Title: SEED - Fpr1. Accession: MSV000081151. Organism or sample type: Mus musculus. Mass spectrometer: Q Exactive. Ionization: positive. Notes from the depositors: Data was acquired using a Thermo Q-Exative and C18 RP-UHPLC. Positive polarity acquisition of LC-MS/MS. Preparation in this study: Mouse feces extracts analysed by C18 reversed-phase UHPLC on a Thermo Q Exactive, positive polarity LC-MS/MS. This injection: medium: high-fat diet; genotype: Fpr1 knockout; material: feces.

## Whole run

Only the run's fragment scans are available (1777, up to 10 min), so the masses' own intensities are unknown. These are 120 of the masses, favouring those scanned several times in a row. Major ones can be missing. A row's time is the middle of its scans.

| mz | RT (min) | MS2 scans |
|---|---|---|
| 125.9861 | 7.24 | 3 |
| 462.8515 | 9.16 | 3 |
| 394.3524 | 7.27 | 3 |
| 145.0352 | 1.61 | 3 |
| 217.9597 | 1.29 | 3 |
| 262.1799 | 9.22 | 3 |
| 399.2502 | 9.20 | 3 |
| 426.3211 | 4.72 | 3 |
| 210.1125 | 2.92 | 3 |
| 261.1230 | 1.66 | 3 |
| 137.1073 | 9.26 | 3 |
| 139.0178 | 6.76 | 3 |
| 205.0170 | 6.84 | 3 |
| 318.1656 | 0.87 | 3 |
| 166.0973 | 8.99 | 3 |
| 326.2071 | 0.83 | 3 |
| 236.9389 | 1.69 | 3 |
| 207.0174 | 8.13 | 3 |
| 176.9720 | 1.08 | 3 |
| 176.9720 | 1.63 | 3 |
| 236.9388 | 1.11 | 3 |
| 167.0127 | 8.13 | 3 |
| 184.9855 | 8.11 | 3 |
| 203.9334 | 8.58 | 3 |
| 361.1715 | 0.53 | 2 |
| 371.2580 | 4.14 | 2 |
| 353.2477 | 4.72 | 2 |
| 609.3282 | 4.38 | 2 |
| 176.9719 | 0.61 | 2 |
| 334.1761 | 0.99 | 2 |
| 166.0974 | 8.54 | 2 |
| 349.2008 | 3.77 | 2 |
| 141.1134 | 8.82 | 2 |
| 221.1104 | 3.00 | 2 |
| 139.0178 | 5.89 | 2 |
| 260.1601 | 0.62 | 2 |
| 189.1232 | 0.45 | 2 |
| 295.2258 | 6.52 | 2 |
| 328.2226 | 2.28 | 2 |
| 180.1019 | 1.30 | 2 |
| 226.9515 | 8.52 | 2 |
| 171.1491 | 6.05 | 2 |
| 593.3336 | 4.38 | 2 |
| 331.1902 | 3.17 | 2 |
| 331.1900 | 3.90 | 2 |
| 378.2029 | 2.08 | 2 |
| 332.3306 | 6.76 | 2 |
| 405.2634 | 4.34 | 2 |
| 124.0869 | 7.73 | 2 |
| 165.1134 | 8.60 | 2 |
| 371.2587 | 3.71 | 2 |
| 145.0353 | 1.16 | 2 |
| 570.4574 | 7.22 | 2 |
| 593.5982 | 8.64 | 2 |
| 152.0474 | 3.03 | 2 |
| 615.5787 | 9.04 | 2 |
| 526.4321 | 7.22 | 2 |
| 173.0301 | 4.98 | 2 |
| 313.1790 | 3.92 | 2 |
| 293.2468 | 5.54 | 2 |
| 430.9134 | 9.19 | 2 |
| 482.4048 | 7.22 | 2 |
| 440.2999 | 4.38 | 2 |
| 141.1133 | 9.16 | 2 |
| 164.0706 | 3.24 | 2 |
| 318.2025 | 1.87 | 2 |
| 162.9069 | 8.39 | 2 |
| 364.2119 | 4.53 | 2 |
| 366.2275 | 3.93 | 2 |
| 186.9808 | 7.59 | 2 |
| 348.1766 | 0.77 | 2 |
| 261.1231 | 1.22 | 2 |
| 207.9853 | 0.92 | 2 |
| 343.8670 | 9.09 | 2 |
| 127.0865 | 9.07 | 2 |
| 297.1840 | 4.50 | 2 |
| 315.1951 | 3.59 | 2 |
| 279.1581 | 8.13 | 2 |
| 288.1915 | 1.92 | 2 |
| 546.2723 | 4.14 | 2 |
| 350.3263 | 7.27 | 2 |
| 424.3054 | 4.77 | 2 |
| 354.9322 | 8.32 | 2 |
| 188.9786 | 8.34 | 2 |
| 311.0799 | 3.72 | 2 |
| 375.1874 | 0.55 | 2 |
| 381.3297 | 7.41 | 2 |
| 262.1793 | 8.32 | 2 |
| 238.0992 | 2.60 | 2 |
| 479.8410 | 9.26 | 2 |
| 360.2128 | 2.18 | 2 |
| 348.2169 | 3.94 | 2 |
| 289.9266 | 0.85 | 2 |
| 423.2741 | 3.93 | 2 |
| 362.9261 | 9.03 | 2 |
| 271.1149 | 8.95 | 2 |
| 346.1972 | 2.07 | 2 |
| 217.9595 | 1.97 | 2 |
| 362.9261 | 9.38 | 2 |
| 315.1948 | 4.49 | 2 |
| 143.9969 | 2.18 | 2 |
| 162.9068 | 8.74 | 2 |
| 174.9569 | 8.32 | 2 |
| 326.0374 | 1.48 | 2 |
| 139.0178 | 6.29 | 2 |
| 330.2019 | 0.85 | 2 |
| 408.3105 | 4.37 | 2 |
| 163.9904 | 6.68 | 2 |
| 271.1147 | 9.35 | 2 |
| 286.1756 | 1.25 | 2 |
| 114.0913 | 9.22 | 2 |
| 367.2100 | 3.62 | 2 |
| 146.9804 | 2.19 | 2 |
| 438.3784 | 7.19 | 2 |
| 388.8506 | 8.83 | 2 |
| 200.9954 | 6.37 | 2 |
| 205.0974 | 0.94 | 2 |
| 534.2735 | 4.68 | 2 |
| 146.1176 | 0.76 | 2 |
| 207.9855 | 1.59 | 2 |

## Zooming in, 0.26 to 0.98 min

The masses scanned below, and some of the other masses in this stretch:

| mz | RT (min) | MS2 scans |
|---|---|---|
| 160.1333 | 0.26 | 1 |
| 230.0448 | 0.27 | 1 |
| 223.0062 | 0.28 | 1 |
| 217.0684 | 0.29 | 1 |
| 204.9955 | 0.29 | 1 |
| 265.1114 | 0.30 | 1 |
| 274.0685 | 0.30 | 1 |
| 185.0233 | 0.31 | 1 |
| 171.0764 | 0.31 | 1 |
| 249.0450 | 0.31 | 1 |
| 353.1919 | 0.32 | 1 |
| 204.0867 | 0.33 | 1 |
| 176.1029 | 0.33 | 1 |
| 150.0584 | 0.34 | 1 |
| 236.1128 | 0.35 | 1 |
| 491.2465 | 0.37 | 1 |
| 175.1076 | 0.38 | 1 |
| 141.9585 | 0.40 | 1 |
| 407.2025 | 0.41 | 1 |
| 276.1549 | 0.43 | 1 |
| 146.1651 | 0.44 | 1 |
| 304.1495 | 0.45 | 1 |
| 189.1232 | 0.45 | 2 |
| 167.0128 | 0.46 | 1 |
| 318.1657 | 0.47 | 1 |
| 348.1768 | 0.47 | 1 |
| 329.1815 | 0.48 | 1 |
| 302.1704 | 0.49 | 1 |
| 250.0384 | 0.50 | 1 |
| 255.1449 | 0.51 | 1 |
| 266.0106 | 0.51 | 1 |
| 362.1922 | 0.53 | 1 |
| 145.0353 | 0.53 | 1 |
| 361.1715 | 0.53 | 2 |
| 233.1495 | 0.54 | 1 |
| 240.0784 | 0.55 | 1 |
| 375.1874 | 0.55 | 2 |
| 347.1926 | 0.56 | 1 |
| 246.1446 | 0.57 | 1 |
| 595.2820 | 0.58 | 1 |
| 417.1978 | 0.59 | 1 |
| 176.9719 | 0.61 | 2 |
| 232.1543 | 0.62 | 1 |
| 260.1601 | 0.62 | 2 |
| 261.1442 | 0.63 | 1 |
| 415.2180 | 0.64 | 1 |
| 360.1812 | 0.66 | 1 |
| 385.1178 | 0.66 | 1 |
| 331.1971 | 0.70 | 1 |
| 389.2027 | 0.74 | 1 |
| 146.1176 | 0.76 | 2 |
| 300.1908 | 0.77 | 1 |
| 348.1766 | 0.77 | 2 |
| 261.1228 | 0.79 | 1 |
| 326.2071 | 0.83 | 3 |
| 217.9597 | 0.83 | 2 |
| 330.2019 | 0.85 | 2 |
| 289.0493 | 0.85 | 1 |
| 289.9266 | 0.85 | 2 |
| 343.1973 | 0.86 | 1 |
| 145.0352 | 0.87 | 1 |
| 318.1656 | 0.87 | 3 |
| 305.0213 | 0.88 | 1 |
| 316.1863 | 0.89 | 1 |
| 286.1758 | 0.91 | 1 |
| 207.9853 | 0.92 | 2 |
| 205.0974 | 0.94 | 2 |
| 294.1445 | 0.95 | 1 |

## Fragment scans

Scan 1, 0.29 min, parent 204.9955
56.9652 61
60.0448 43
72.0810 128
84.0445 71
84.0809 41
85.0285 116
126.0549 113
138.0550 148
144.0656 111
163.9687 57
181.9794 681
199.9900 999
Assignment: Formula: undetermined. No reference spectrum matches.

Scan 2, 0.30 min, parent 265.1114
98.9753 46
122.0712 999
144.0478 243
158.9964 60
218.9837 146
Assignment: Composition C12H17N4OS+; not identified further. Likely class: Diazines.
Peak formulas, by exact mass: m/z 122.0712 C6H8N3+ | m/z 144.0478 C6H10NOS+

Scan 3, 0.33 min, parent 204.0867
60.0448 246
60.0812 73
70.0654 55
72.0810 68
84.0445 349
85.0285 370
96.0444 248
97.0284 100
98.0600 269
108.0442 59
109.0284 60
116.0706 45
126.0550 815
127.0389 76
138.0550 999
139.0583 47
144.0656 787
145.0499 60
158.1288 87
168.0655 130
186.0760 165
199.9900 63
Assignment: Composition C8H14NO5+; not identified further. Likely class: Organooxygen compounds. May be an in-source fragment.
Peak formulas, by exact mass: m/z 60.0448 C2H6NO+ | m/z 60.0812 C3H10N+ | m/z 70.0654 C4H8N+ | m/z 72.0810 C4H10N+ | m/z 84.0445 C4H6NO+ | m/z 85.0285 C4H5O2+ | m/z 96.0444 C5H6NO+ | m/z 97.0284 C5H5O2+ | m/z 98.0600 C5H8NO+ | m/z 108.0442 C6H6NO+ | m/z 109.0284 C6H5O2+ | m/z 116.0706 C5H10NO2+ (C3H4O3 lost) | m/z 126.0550 C6H8NO2+ (C2H6O3 lost) | m/z 127.0389 C6H7O3+ (C2H7NO2 lost) | m/z 138.0550 C7H8NO2+ | m/z 144.0656 C6H10NO3+ (C2H4O2 lost) | m/z 145.0499 C6H9O4+ (C2H5NO lost) | m/z 168.0655 C8H10NO3+ (2 H2O lost) | m/z 186.0760 C8H12NO4+ (H2O lost)

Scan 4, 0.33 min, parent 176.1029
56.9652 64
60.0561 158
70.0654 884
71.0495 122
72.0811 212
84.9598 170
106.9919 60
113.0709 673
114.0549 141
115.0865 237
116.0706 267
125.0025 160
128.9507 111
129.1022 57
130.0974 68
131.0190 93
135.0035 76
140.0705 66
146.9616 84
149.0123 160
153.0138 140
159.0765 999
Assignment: C6H13N3O3, [M+H]+: Citrulline or an isomer (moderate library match). NC(=O)NCCCC(N)C(=O)O. (Carboxylic acids and derivatives).
Peak formulas, by exact mass: m/z 70.0654 C4H8N+ | m/z 113.0709 C5H9N2O+ (CH5NO2 lost) | m/z 114.0549 C5H8NO2+ (CH6N2O lost) | m/z 115.0865 C5H11N2O+ (CH3NO2 lost) | m/z 116.0706 C5H10NO2+ (CH4N2O lost) | m/z 159.0765 C6H11N2O3+ (NH3 lost)

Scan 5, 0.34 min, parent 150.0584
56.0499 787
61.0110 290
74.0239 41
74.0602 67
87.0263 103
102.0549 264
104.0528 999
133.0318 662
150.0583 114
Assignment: Methionine, C5H11NO2S, [M+H]+, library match (level 2). SMILES CSCCC(N)C(=O)O. (Carboxylic acids and derivatives).
Peak formulas, by exact mass: m/z 56.0499 C3H6N+ (C2H6O2S lost) | m/z 61.0110 C2H5S+ (C3H7NO2 lost) | m/z 74.0239 C2H4NO2+ (C3H8S lost) | m/z 74.0602 C3H8NO+ (C2H4OS lost) | m/z 87.0263 C4H7S+ (CH5NO2 lost) | m/z 102.0549 C4H8NO2+ (CH4S lost) | m/z 104.0528 C4H10NS+ (CH2O2 lost) | m/z 133.0318 C5H9O2S+ (NH3 lost) | m/z 150.0583 C5H12NO2S+ precursor

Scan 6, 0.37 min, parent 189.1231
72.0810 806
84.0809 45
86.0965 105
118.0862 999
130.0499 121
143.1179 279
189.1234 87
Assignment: Level 3: related to the [M+H]+ ion of Gly-Val, CC(C)C(NC(=O)CN)C(=O)O, with +CH2 (+14.0157 Da). Ion C8H17N2O3+, neutral C8H16N2O3. Likely change: one more CH2 (methylated form or homolog). The formula is firmer than the structure.
Peak formulas, by exact mass: m/z 72.0810 C4H10N+ | m/z 84.0809 C5H10N+ | m/z 86.0965 C5H12N+ | m/z 118.0862 C5H12NO2+ (C3H5NO lost) | m/z 143.1179 C7H15N2O+ (CH2O2 lost) | m/z 189.1234 C8H17N2O3+ precursor

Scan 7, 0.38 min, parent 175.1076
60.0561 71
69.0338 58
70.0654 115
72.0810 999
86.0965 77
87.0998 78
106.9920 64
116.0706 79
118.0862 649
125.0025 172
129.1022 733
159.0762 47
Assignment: Neutral formula C7H14N2O3 ([M+H]+); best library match Gly-Val, SMILES CC(C)C(NC(=O)CN)C(=O)O. (Organic acids and derivatives / Carboxylic acids and derivatives).
Peak formulas, by exact mass: m/z 70.0654 C4H8N+ | m/z 72.0810 C4H10N+ valine immonium | m/z 86.0965 C5H12N+ (C2H3NO3 lost) | m/z 116.0706 C5H10NO2+ from *NC(C(=O)O)C(C)C | m/z 118.0862 C5H12NO2+ from *NC(C(=O)O)C(C)C | m/z 129.1022 C6H13N2O+ (CH2O2 lost) | m/z 159.0762 C6H11N2O3+ (CH4 lost)

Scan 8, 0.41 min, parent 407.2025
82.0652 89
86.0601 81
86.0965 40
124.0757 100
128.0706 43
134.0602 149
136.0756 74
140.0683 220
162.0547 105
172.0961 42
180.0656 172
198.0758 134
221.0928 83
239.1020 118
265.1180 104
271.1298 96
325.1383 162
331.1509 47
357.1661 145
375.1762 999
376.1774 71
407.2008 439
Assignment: Losses from the precursor: CH4O to 375.1762. Fragments with one fitting formula: 136.0756 C8H10NO+, 124.0757 C7H10NO+, 86.0601 C4H8NO+, 82.0652 C5H8N+. Ranked ion formulas (unconfirmed): C17H31N2O9+ 0.31. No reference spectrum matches.

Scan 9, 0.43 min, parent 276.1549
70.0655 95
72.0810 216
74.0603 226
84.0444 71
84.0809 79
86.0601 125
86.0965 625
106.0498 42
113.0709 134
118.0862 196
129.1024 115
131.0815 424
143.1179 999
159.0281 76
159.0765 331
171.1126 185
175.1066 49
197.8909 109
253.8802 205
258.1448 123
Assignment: C11H22N3O5+; most likely C11H21N3O5 as [M+H]+. No structure assigned. Likely class: Polypeptides.
Candidates for C11H21N3O5 [M+H]+, with the chance of each: Gly-Leu-Ser, CC(C)CC(NC(=O)CN)C(=O)NC(CO)C(=O)O 0.15 | none of these 0.85
Peak formulas, by exact mass: m/z 70.0655 C4H8N+ | m/z 72.0810 C4H10N+ | m/z 74.0603 C3H8NO+ | m/z 84.0444 C4H6NO+ | m/z 84.0809 C5H10N+ | m/z 86.0601 C4H8NO+ | m/z 86.0965 C5H12N+ | m/z 106.0498 C3H8NO3+ | m/z 113.0709 C5H9N2O+ | m/z 118.0862 C5H12NO2+ | m/z 129.1024 C6H13N2O+ | m/z 131.0815 C5H11N2O2+ | m/z 143.1179 C7H15N2O+ | m/z 159.0281 C6H7O5+ | m/z 159.0765 C6H11N2O3+ | m/z 171.1126 C8H15N2O2+ | m/z 258.1448 C11H20N3O4+ (H2O lost)

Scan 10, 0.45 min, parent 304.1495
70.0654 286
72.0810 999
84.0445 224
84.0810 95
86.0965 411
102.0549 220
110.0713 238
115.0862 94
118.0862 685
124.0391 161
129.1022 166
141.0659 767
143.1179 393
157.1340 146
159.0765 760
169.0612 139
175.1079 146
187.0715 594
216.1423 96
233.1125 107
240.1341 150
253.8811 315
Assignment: C12H22N3O6+; most likely C12H21N3O6 as [M+H]+. No structure assigned.
Peak formulas, by exact mass: m/z 70.0654 C4H8N+ | m/z 72.0810 C4H10N+ | m/z 84.0445 C4H6NO+ | m/z 84.0810 C5H10N+ | m/z 86.0965 C5H12N+ | m/z 102.0549 C4H8NO2+ | m/z 110.0713 C5H8N3+ | m/z 115.0862 C5H11N2O+ | m/z 118.0862 C5H12NO2+ | m/z 124.0391 C6H6NO2+ | m/z 129.1022 C6H13N2O+ | m/z 141.0659 C6H9N2O2+ | m/z 143.1179 C7H15N2O+ | m/z 157.1340 C8H17N2O+ | m/z 159.0765 C6H11N2O3+ | m/z 169.0612 C7H9N2O3+ | m/z 175.1079 C7H15N2O3+ | m/z 187.0715 C7H11N2O4+ | m/z 233.1125 C9H17N2O5+ (C3H5NO lost) | m/z 240.1341 C11H18N3O3+ (CH2O2 + H2O lost)

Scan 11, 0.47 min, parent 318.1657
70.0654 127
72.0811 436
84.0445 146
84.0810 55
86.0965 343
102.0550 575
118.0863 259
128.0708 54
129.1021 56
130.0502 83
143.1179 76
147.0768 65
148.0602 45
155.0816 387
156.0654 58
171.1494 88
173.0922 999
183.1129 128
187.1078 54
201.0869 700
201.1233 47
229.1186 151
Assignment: C13H24N3O6+; most likely C13H23N3O6 as [M+H]+. No structure assigned.
Candidates for C13H23N3O6 [M+H]+, with the chance of each: Ala-Glu-Val, CC(N)C(=O)NC(CCC(=O)O)C(=O)NC(C(=O)O)C(C)C 0.32 | none of these 0.68
Peak formulas, by exact mass: m/z 70.0654 C4H8N+ | m/z 72.0811 C4H10N+ | m/z 84.0445 C4H6NO+ | m/z 84.0810 C5H10N+ | m/z 86.0965 C5H12N+ | m/z 102.0550 C4H8NO2+ | m/z 118.0863 C5H12NO2+ | m/z 128.0708 C6H10NO2+ | m/z 129.1021 C6H13N2O+ | m/z 130.0502 C5H8NO3+ | m/z 143.1179 C7H15N2O+ | m/z 147.0768 C5H11N2O3+ | m/z 148.0602 C5H10NO4+ | m/z 155.0816 C7H11N2O2+ | m/z 156.0654 C7H10NO3+ | m/z 171.1494 C9H19N2O+ | m/z 173.0922 C7H13N2O3+ | m/z 183.1129 C9H15N2O2+ | m/z 187.1078 C8H15N2O3+ | m/z 201.0869 C8H13N2O4+ | m/z 201.1233 C9H17N2O3+ | m/z 229.1186 C10H17N2O4+ (C3H7NO2 lost)

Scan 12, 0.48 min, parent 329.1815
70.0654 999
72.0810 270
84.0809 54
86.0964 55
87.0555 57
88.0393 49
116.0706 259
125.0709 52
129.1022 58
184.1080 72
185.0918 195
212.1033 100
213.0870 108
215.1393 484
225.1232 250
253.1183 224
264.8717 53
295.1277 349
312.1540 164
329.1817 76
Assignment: C14H25N4O5+; most likely C14H24N4O5 as [M+H]+. No structure assigned.
Candidates for C14H24N4O5 [M+H]+, with the chance of each: Asn-Pro-Val, CC(C)C(NC(=O)C1CCCN1C(=O)C(N)CC(N)=O)C(=O)O 0.14 | none of these 0.86
Peak formulas, by exact mass: m/z 70.0654 C4H8N+ | m/z 72.0810 C4H10N+ | m/z 84.0809 C5H10N+ | m/z 86.0964 C5H12N+ | m/z 87.0555 C3H7N2O+ | m/z 88.0393 C3H6NO2+ | m/z 116.0706 C5H10NO2+ | m/z 125.0709 C6H9N2O+ | m/z 129.1022 C6H13N2O+ | m/z 184.1080 C8H14N3O2+ | m/z 185.0918 C8H13N2O3+ | m/z 212.1033 C9H14N3O3+ | m/z 213.0870 C9H13N2O4+ | m/z 215.1393 C10H19N2O3+ | m/z 225.1232 C11H17N2O3+ | m/z 253.1183 C12H17N2O4+ (C2H8N2O lost) | m/z 329.1817 C14H25N4O5+ precursor

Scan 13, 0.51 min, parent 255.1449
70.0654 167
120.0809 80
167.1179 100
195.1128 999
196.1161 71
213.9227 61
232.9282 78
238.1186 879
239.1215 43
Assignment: C11H19N4O3+; most likely C11H18N4O3 as [M+H]+. No structure assigned.
Candidates for C11H18N4O3 [M+H]+, with the chance of each: NC(=O)NCCCC1NC(=O)C2CCCN2C1=O (in silico) 0.20 | none of these 0.80
Peak formulas, by exact mass: m/z 70.0654 C4H8N+ | m/z 120.0809 C8H10N+ | m/z 167.1179 C9H15N2O+ (C2H4N2O2 lost) | m/z 195.1128 C10H15N2O2+ (CH4N2O lost) | m/z 238.1186 C11H16N3O3+ (NH3 lost)

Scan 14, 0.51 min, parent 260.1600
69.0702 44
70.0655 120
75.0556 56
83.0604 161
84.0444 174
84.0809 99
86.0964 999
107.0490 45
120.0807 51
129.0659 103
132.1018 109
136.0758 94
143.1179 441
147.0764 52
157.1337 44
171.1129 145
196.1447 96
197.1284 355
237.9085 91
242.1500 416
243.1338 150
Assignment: C11H22N3O4+; most likely C11H21N3O4 as [M+H]+. No structure assigned. Likely class: Carboxylic acids and derivatives.
Candidates for C11H21N3O4 [M+H]+, with the chance of each: Gln-Ile, CCC(C)C(NC(=O)C(N)CCC(N)=O)C(=O)O 0.13 | Gln-Leu, CC(C)CC(NC(=O)C(N)CCC(N)=O)C(=O)O 0.04 | none of these 0.83
Peak formulas, by exact mass: m/z 69.0702 C5H9+ | m/z 70.0655 C4H8N+ | m/z 75.0556 C2H7N2O+ | m/z 83.0604 C4H7N2+ | m/z 84.0444 C4H6NO+ | m/z 84.0809 C5H10N+ | m/z 86.0964 C5H12N+ | m/z 107.0490 C7H7O+ | m/z 120.0807 C8H10N+ | m/z 129.0659 C5H9N2O2+ | m/z 132.1018 C6H14NO2+ | m/z 136.0758 C8H10NO+ | m/z 143.1179 C7H15N2O+ | m/z 147.0764 C5H11N2O3+ | m/z 157.1337 C8H17N2O+ | m/z 171.1129 C8H15N2O2+ (C3H7NO2 lost) | m/z 196.1447 C10H18N3O+ (CH2O2 + H2O lost) | m/z 197.1284 C10H17N2O2+ (CH5NO2 lost) | m/z 242.1500 C11H20N3O3+ (H2O lost) | m/z 243.1338 C11H19N2O4+ (NH3 lost)

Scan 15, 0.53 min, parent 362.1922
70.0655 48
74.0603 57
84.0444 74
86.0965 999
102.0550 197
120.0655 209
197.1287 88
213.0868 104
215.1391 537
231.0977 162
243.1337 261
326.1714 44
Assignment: C15H28N3O7+; most likely C15H27N3O7 as [M+H]+. No structure assigned. Likely class: Polypeptides.
Candidates for C15H27N3O7 [M+H]+, with the chance of each: Ile-Glu-Thr, CCC(C)C(N)C(=O)NC(CCC(=O)O)C(=O)NC(C(=O)O)C(C)O 0.25 | Leu-Glu-Thr, CC(C)CC(N)C(=O)NC(CCC(=O)O)C(=O)NC(C(=O)O)C(C)O 0.05 | none of these 0.70
Peak formulas, by exact mass: m/z 70.0655 C4H8N+ | m/z 74.0603 C3H8NO+ | m/z 84.0444 C4H6NO+ | m/z 86.0965 C5H12N+ | m/z 102.0550 C4H8NO2+ | m/z 120.0655 C4H10NO3+ | m/z 197.1287 C10H17N2O2+ | m/z 213.0868 C9H13N2O4+ | m/z 215.1391 C10H19N2O3+ | m/z 231.0977 C9H15N2O5+ | m/z 243.1337 C11H19N2O4+ | m/z 326.1714 C15H24N3O5+ (2 H2O lost)

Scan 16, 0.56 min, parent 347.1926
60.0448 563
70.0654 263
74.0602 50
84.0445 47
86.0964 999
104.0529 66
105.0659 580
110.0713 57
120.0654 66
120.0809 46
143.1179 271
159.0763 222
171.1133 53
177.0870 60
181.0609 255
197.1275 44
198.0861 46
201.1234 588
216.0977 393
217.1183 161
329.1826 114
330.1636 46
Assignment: C14H27N4O6+; most likely C14H26N4O6 as [M+H]+. No structure assigned.
Peak formulas, by exact mass: m/z 60.0448 C2H6NO+ | m/z 70.0654 C4H8N+ | m/z 74.0602 C3H8NO+ | m/z 84.0445 C4H6NO+ | m/z 86.0964 C5H12N+ | m/z 105.0659 C3H9N2O2+ | m/z 110.0713 C5H8N3+ | m/z 120.0654 C4H10NO3+ | m/z 120.0809 C8H10N+ | m/z 143.1179 C7H15N2O+ | m/z 159.0763 C6H11N2O3+ | m/z 171.1133 C8H15N2O2+ | m/z 177.0870 C6H13N2O4+ | m/z 181.0609 C8H9N2O3+ | m/z 197.1275 C10H17N2O2+ | m/z 201.1234 C9H17N2O3+ | m/z 216.0977 C8H14N3O4+ | m/z 217.1183 C9H17N2O4+ | m/z 329.1826 C14H25N4O5+ (H2O lost)

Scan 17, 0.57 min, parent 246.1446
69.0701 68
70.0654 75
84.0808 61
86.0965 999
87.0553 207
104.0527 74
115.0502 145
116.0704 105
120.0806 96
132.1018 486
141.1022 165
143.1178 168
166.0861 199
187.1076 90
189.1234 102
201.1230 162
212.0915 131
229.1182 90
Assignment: Composition C10H20N3O4+; not identified further. Likely class: Carboxylic acids and derivatives.
Peak formulas, by exact mass: m/z 69.0701 C5H9+ | m/z 70.0654 C4H8N+ | m/z 84.0808 C5H10N+ | m/z 86.0965 C5H12N+ | m/z 87.0553 C3H7N2O+ | m/z 115.0502 C4H7N2O2+ | m/z 116.0704 C5H10NO2+ | m/z 120.0806 C8H10N+ | m/z 132.1018 C6H14NO2+ | m/z 141.1022 C7H13N2O+ | m/z 143.1178 C7H15N2O+ | m/z 166.0861 C9H12NO2+ | m/z 187.1076 C8H15N2O3+ (C2H5NO lost) | m/z 189.1234 C8H17N2O3+ (C2H3NO lost) | m/z 201.1230 C9H17N2O3+ (CH3NO lost) | m/z 229.1182 C10H17N2O4+ (NH3 lost)

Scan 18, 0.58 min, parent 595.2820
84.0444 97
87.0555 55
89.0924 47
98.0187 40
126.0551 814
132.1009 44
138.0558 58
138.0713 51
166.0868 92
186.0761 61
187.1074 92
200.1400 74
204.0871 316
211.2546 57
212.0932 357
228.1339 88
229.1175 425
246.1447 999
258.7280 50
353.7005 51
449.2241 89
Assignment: C24H43N4O13+; most likely C24H42N4O13 as [M+H]+. No structure assigned.
Peak formulas, by exact mass: m/z 84.0444 C4H6NO+ | m/z 87.0555 C3H7N2O+ | m/z 126.0551 C6H8NO2+ | m/z 138.0558 C7H8NO2+ | m/z 166.0868 C9H12NO2+ | m/z 186.0761 C8H12NO4+ | m/z 187.1074 C8H15N2O3+ | m/z 200.1400 C9H18N3O2+ | m/z 204.0871 C8H14NO5+ | m/z 228.1339 C10H18N3O3+ | m/z 229.1175 C10H17N2O4+ | m/z 246.1447 C10H20N3O4+ | m/z 449.2241 C18H33N4O9+

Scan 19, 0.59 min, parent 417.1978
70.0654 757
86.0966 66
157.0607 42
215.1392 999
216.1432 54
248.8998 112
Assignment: C17H29N4O8+; most likely C17H28N4O8 as [M+H]+. No structure assigned. Likely class: Polypeptides.
Candidates for C17H28N4O8 [M+H]+, with the chance of each: CC(C)C(NC(=O)C1CCCN1C(=O)C(CO)NC(=O)C(N)CC(=O)O)C(=O)O (in silico) 0.08 | CC(C)C(NC(=O)C1CCCN1C(=O)C(CC(=O)O)NC(=O)C(N)CO)C(=O)O (in silico) 0.07 | none of these 0.85
Peak formulas, by exact mass: m/z 70.0654 C4H8N+ | m/z 86.0966 C5H12N+ | m/z 157.0607 C6H9N2O3+ | m/z 215.1392 C10H19N2O3+

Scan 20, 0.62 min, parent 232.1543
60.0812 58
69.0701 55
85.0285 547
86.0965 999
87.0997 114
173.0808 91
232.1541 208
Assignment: Lipid: CAR 4:0 (C11H21NO4, [M+H]+). The spectrum gives chain length, not branching or attachment site.
Peak formulas, by exact mass: m/z 60.0812 C3H10N+ | m/z 69.0701 C5H9+ | m/z 85.0285 C4H5O2+ | m/z 86.0965 C5H12N+ | m/z 173.0808 C8H13O4+ (C3H9N lost) | m/z 232.1541 C11H22NO4+ precursor

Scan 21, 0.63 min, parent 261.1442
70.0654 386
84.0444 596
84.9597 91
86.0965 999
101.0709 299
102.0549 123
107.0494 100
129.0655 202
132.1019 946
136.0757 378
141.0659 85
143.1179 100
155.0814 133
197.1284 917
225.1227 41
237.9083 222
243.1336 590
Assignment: C11H21N2O5+; most likely C11H20N2O5 as [M+H]+. No structure assigned. Likely class: Carboxylic acids and derivatives.
Candidates for C11H20N2O5 [M+H]+, with the chance of each: glutamylisoleucine, CCC(C)C(NC(=O)C(N)CCC(=O)O)C(=O)O 0.43 | Glu-Leu, CC(C)CC(NC(=O)C(N)CCC(=O)O)C(=O)O 0.03 | gamma-Glu-Ile, CCC(C)C(NC(=O)CCC(N)C(=O)O)C(=O)O 0.03 | none of these 0.51
Peak formulas, by exact mass: m/z 70.0654 C4H8N+ | m/z 84.0444 C4H6NO+ | m/z 86.0965 C5H12N+ | m/z 101.0709 C4H9N2O+ | m/z 102.0549 C4H8NO2+ | m/z 107.0494 C7H7O+ | m/z 129.0655 C5H9N2O2+ | m/z 132.1019 C6H14NO2+ | m/z 136.0757 C8H10NO+ | m/z 141.0659 C6H9N2O2+ | m/z 143.1179 C7H15N2O+ | m/z 155.0814 C7H11N2O2+ | m/z 197.1284 C10H17N2O2+ (CH2O2 + H2O lost) | m/z 225.1227 C11H17N2O3+ (2 H2O lost) | m/z 243.1336 C11H19N2O4+ (H2O lost)

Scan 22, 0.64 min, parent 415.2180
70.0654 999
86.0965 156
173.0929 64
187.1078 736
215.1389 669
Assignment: C18H31N4O7+; most likely C18H30N4O7 as [M+H]+. No structure assigned.
Peak formulas, by exact mass: m/z 70.0654 C4H8N+ | m/z 86.0965 C5H12N+ | m/z 173.0929 C7H13N2O3+ | m/z 187.1078 C8H15N2O3+ | m/z 215.1389 C10H19N2O3+

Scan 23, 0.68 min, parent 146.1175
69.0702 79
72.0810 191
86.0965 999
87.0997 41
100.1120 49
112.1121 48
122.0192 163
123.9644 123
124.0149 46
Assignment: Composition C7H16NO2+; not identified further. Likely class: Carboxylic acids and derivatives.
Peak formulas, by exact mass: m/z 69.0702 C5H9+ (C2H7NO2 lost) | m/z 72.0810 C4H10N+ (C3H6O2 lost) | m/z 86.0965 C5H12N+ (C2H4O2 lost) | m/z 100.1120 C6H14N+ (CH2O2 lost)

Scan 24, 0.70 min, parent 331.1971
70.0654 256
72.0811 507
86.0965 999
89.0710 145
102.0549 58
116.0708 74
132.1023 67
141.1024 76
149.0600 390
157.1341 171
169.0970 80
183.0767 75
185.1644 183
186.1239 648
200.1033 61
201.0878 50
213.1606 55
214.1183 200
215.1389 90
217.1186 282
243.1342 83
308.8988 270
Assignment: C14H27N4O5+; most likely C14H26N4O5 as [M+H]+. No structure assigned.
Peak formulas, by exact mass: m/z 70.0654 C4H8N+ | m/z 72.0811 C4H10N+ | m/z 86.0965 C5H12N+ | m/z 89.0710 C3H9N2O+ | m/z 102.0549 C4H8NO2+ | m/z 116.0708 C5H10NO2+ | m/z 132.1023 C6H14NO2+ | m/z 141.1024 C7H13N2O+ | m/z 149.0600 C9H9O2+ | m/z 157.1341 C8H17N2O+ | m/z 169.0970 C8H13N2O2+ | m/z 183.0767 C8H11N2O3+ | m/z 185.1644 C10H21N2O+ | m/z 186.1239 C8H16N3O2+ | m/z 200.1033 C8H14N3O3+ | m/z 201.0878 C8H13N2O4+ | m/z 213.1606 C11H21N2O2+ | m/z 214.1183 C9H16N3O3+ | m/z 215.1389 C10H19N2O3+ | m/z 217.1186 C9H17N2O4+ | m/z 243.1342 C11H19N2O4+ (C3H8N2O lost)

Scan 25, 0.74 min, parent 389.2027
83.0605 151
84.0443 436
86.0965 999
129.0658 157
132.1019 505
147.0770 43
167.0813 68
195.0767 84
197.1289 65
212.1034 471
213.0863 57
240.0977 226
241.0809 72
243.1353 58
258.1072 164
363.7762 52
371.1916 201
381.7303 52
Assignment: C16H29N4O7+; most likely C16H28N4O7 as [M+H]+. No structure assigned.
Candidates for C16H28N4O7 [M+H]+, with the chance of each: Gln-Glu-Leu, CC(C)CC(NC(=O)C(CCC(=O)O)NC(=O)C(N)CCC(N)=O)C(=O)O 0.34 | Gln-Glu-Ile, CCC(C)C(NC(=O)C(CCC(=O)O)NC(=O)C(N)CCC(N)=O)C(=O)O 0.09 | Glu-Gln-Leu, CC(C)CC(NC(=O)C(CCC(N)=O)NC(=O)C(N)CCC(=O)O)C(=O)O 0.08 | none of these 0.49
Peak formulas, by exact mass: m/z 83.0605 C4H7N2+ | m/z 84.0443 C4H6NO+ | m/z 86.0965 C5H12N+ | m/z 129.0658 C5H9N2O2+ | m/z 132.1019 C6H14NO2+ | m/z 147.0770 C5H11N2O3+ | m/z 167.0813 C8H11N2O2+ | m/z 195.0767 C9H11N2O3+ | m/z 197.1289 C10H17N2O2+ | m/z 212.1034 C9H14N3O3+ | m/z 213.0863 C9H13N2O4+ | m/z 240.0977 C10H14N3O4+ | m/z 241.0809 C10H13N2O5+ | m/z 371.1916 C16H27N4O6+ (H2O lost)

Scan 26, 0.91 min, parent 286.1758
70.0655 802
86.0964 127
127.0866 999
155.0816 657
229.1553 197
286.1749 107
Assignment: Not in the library, but it fragments like diprotin A (CCC(C)C(N)C(=O)N1CCCC1C(=O)NC(C(=O)O)C(C)CC) offset by -56.0626 = -C4H8. Ion C13H24N3O4+, neutral C13H23N3O4. Treat the relationship as a lead only.
Peak formulas, by exact mass: m/z 70.0655 C4H8N+ | m/z 86.0964 C5H12N+ | m/z 127.0866 C6H11N2O+ | m/z 155.0816 C7H11N2O2+ | m/z 229.1553 C11H21N2O3+ (C2H3NO lost) | m/z 286.1749 C13H24N3O4+ precursor

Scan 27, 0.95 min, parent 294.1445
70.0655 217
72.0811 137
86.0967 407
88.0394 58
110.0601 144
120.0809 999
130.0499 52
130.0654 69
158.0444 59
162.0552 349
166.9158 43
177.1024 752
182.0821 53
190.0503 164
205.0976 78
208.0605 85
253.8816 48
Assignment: C14H20N3O4+; most likely C14H19N3O4 as [M+H]+. No structure assigned. Likely class: Carboxylic acids and derivatives.
Candidates for C14H19N3O4 [M+H]+, with the chance of each: Gly-Phe-Ala, CC(NC(=O)C(Cc1ccccc1)NC(=O)CN)C(=O)O 0.51 | none of these 0.49
Peak formulas, by exact mass: m/z 70.0655 C4H8N+ | m/z 72.0811 C4H10N+ | m/z 86.0967 C5H12N+ | m/z 88.0394 C3H6NO2+ | m/z 110.0601 C6H8NO+ | m/z 120.0809 C8H10N+ | m/z 130.0499 C5H8NO3+ | m/z 130.0654 C9H8N+ | m/z 158.0444 C6H8NO4+ | m/z 162.0552 C9H8NO2+ | m/z 177.1024 C10H13N2O+ | m/z 182.0821 C9H12NO3+ | m/z 190.0503 C10H8NO3+ | m/z 205.0976 C11H13N2O2+ (C3H7NO2 lost) | m/z 208.0605 C10H10NO4+ (C4H10N2 lost)

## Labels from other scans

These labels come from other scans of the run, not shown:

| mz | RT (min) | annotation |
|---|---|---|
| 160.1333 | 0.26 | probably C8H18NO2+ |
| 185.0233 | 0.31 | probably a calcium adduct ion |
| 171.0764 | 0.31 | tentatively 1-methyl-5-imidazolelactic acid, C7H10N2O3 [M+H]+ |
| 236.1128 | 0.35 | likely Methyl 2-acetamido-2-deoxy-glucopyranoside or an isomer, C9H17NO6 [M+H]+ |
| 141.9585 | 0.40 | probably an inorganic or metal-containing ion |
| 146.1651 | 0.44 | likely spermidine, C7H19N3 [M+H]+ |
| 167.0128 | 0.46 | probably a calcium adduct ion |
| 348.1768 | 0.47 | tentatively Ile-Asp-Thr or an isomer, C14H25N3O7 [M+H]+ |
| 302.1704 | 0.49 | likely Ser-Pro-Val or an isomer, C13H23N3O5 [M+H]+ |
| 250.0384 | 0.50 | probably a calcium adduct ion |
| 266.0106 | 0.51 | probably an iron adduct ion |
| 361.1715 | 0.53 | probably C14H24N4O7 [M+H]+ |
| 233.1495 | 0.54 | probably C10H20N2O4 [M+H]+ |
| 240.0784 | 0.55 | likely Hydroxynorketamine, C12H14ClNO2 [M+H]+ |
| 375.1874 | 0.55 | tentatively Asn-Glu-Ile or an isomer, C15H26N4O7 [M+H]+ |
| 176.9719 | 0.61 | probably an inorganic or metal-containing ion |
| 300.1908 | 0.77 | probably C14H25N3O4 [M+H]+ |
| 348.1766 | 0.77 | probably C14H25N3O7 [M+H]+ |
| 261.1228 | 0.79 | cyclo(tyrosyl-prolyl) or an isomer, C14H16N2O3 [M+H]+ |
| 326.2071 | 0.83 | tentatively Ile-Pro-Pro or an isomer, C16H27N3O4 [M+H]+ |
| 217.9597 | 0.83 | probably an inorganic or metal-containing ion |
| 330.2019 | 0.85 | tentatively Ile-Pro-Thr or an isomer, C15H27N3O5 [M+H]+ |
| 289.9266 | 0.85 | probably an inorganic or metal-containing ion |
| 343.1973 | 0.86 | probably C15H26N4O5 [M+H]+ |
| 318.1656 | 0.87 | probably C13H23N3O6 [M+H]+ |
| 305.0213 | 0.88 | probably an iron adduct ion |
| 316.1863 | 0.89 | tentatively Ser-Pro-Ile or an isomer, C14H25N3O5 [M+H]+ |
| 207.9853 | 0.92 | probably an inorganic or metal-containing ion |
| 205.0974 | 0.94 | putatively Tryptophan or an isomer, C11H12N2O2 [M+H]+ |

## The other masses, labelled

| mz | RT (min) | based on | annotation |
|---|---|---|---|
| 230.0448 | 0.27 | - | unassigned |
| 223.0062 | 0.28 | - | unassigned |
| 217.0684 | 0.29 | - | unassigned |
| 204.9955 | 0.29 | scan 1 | unassigned |
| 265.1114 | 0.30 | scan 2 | C12H17N4OS+ |
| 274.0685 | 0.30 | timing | probably [M+K]+ of the molecule that gives 236.1128 (likely Methyl 2-acetamido-2-deoxy-glucopyranoside or an isomer) |
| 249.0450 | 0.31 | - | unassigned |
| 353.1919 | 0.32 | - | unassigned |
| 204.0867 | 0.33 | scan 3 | C8H14NO5+ |
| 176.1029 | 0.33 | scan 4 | tentatively Citrulline or an isomer, C6H13N3O3 [M+H]+ |
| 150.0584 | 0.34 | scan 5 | putatively Methionine, C5H11NO2S [M+H]+ |
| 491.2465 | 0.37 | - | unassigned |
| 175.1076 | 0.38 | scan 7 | putatively Gly-Val, C7H14N2O3 [M+H]+ |
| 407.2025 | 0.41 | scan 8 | unassigned |
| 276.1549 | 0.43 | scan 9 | probably C11H21N3O5 [M+H]+ |
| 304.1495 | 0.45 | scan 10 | probably C12H21N3O6 [M+H]+ |
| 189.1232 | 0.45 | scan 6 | probably C8H16N2O3 [M+H]+ |
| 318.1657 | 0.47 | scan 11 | probably C13H23N3O6 [M+H]+ |
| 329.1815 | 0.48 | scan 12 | probably C14H24N4O5 [M+H]+ |
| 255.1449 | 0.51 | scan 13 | probably C11H18N4O3 [M+H]+ |
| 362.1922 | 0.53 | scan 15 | probably C15H27N3O7 [M+H]+ |
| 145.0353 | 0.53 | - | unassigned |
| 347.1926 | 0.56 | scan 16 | probably C14H26N4O6 [M+H]+ |
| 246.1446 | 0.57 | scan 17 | C10H20N3O4+ |
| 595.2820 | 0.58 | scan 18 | probably C24H42N4O13 [M+H]+ |
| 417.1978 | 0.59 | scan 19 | probably C17H28N4O8 [M+H]+ |
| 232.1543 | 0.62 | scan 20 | CAR 4:0, C11H21NO4 [M+H]+ |
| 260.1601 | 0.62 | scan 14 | probably C11H21N3O4 [M+H]+ |
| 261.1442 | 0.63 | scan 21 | probably C11H20N2O5 [M+H]+ |
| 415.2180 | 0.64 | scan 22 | probably C18H30N4O7 [M+H]+ |
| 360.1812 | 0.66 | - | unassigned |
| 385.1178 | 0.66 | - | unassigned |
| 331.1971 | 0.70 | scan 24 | probably C14H26N4O5 [M+H]+ |
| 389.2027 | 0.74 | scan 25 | probably C16H28N4O7 [M+H]+ |
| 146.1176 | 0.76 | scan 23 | C7H16NO2+ |
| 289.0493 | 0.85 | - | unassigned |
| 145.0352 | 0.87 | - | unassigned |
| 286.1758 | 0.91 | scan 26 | C13H24N3O4+ |
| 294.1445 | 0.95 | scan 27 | probably C14H19N3O4 [M+H]+ |

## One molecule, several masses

- At 0.35 min, 2 masses probably come from one molecule, likely Methyl 2-acetamido-2-deoxy-glucopyranoside or an isomer (C9H17NO6): 236.1128 [M+H]+ and 274.0685 [M+K]+.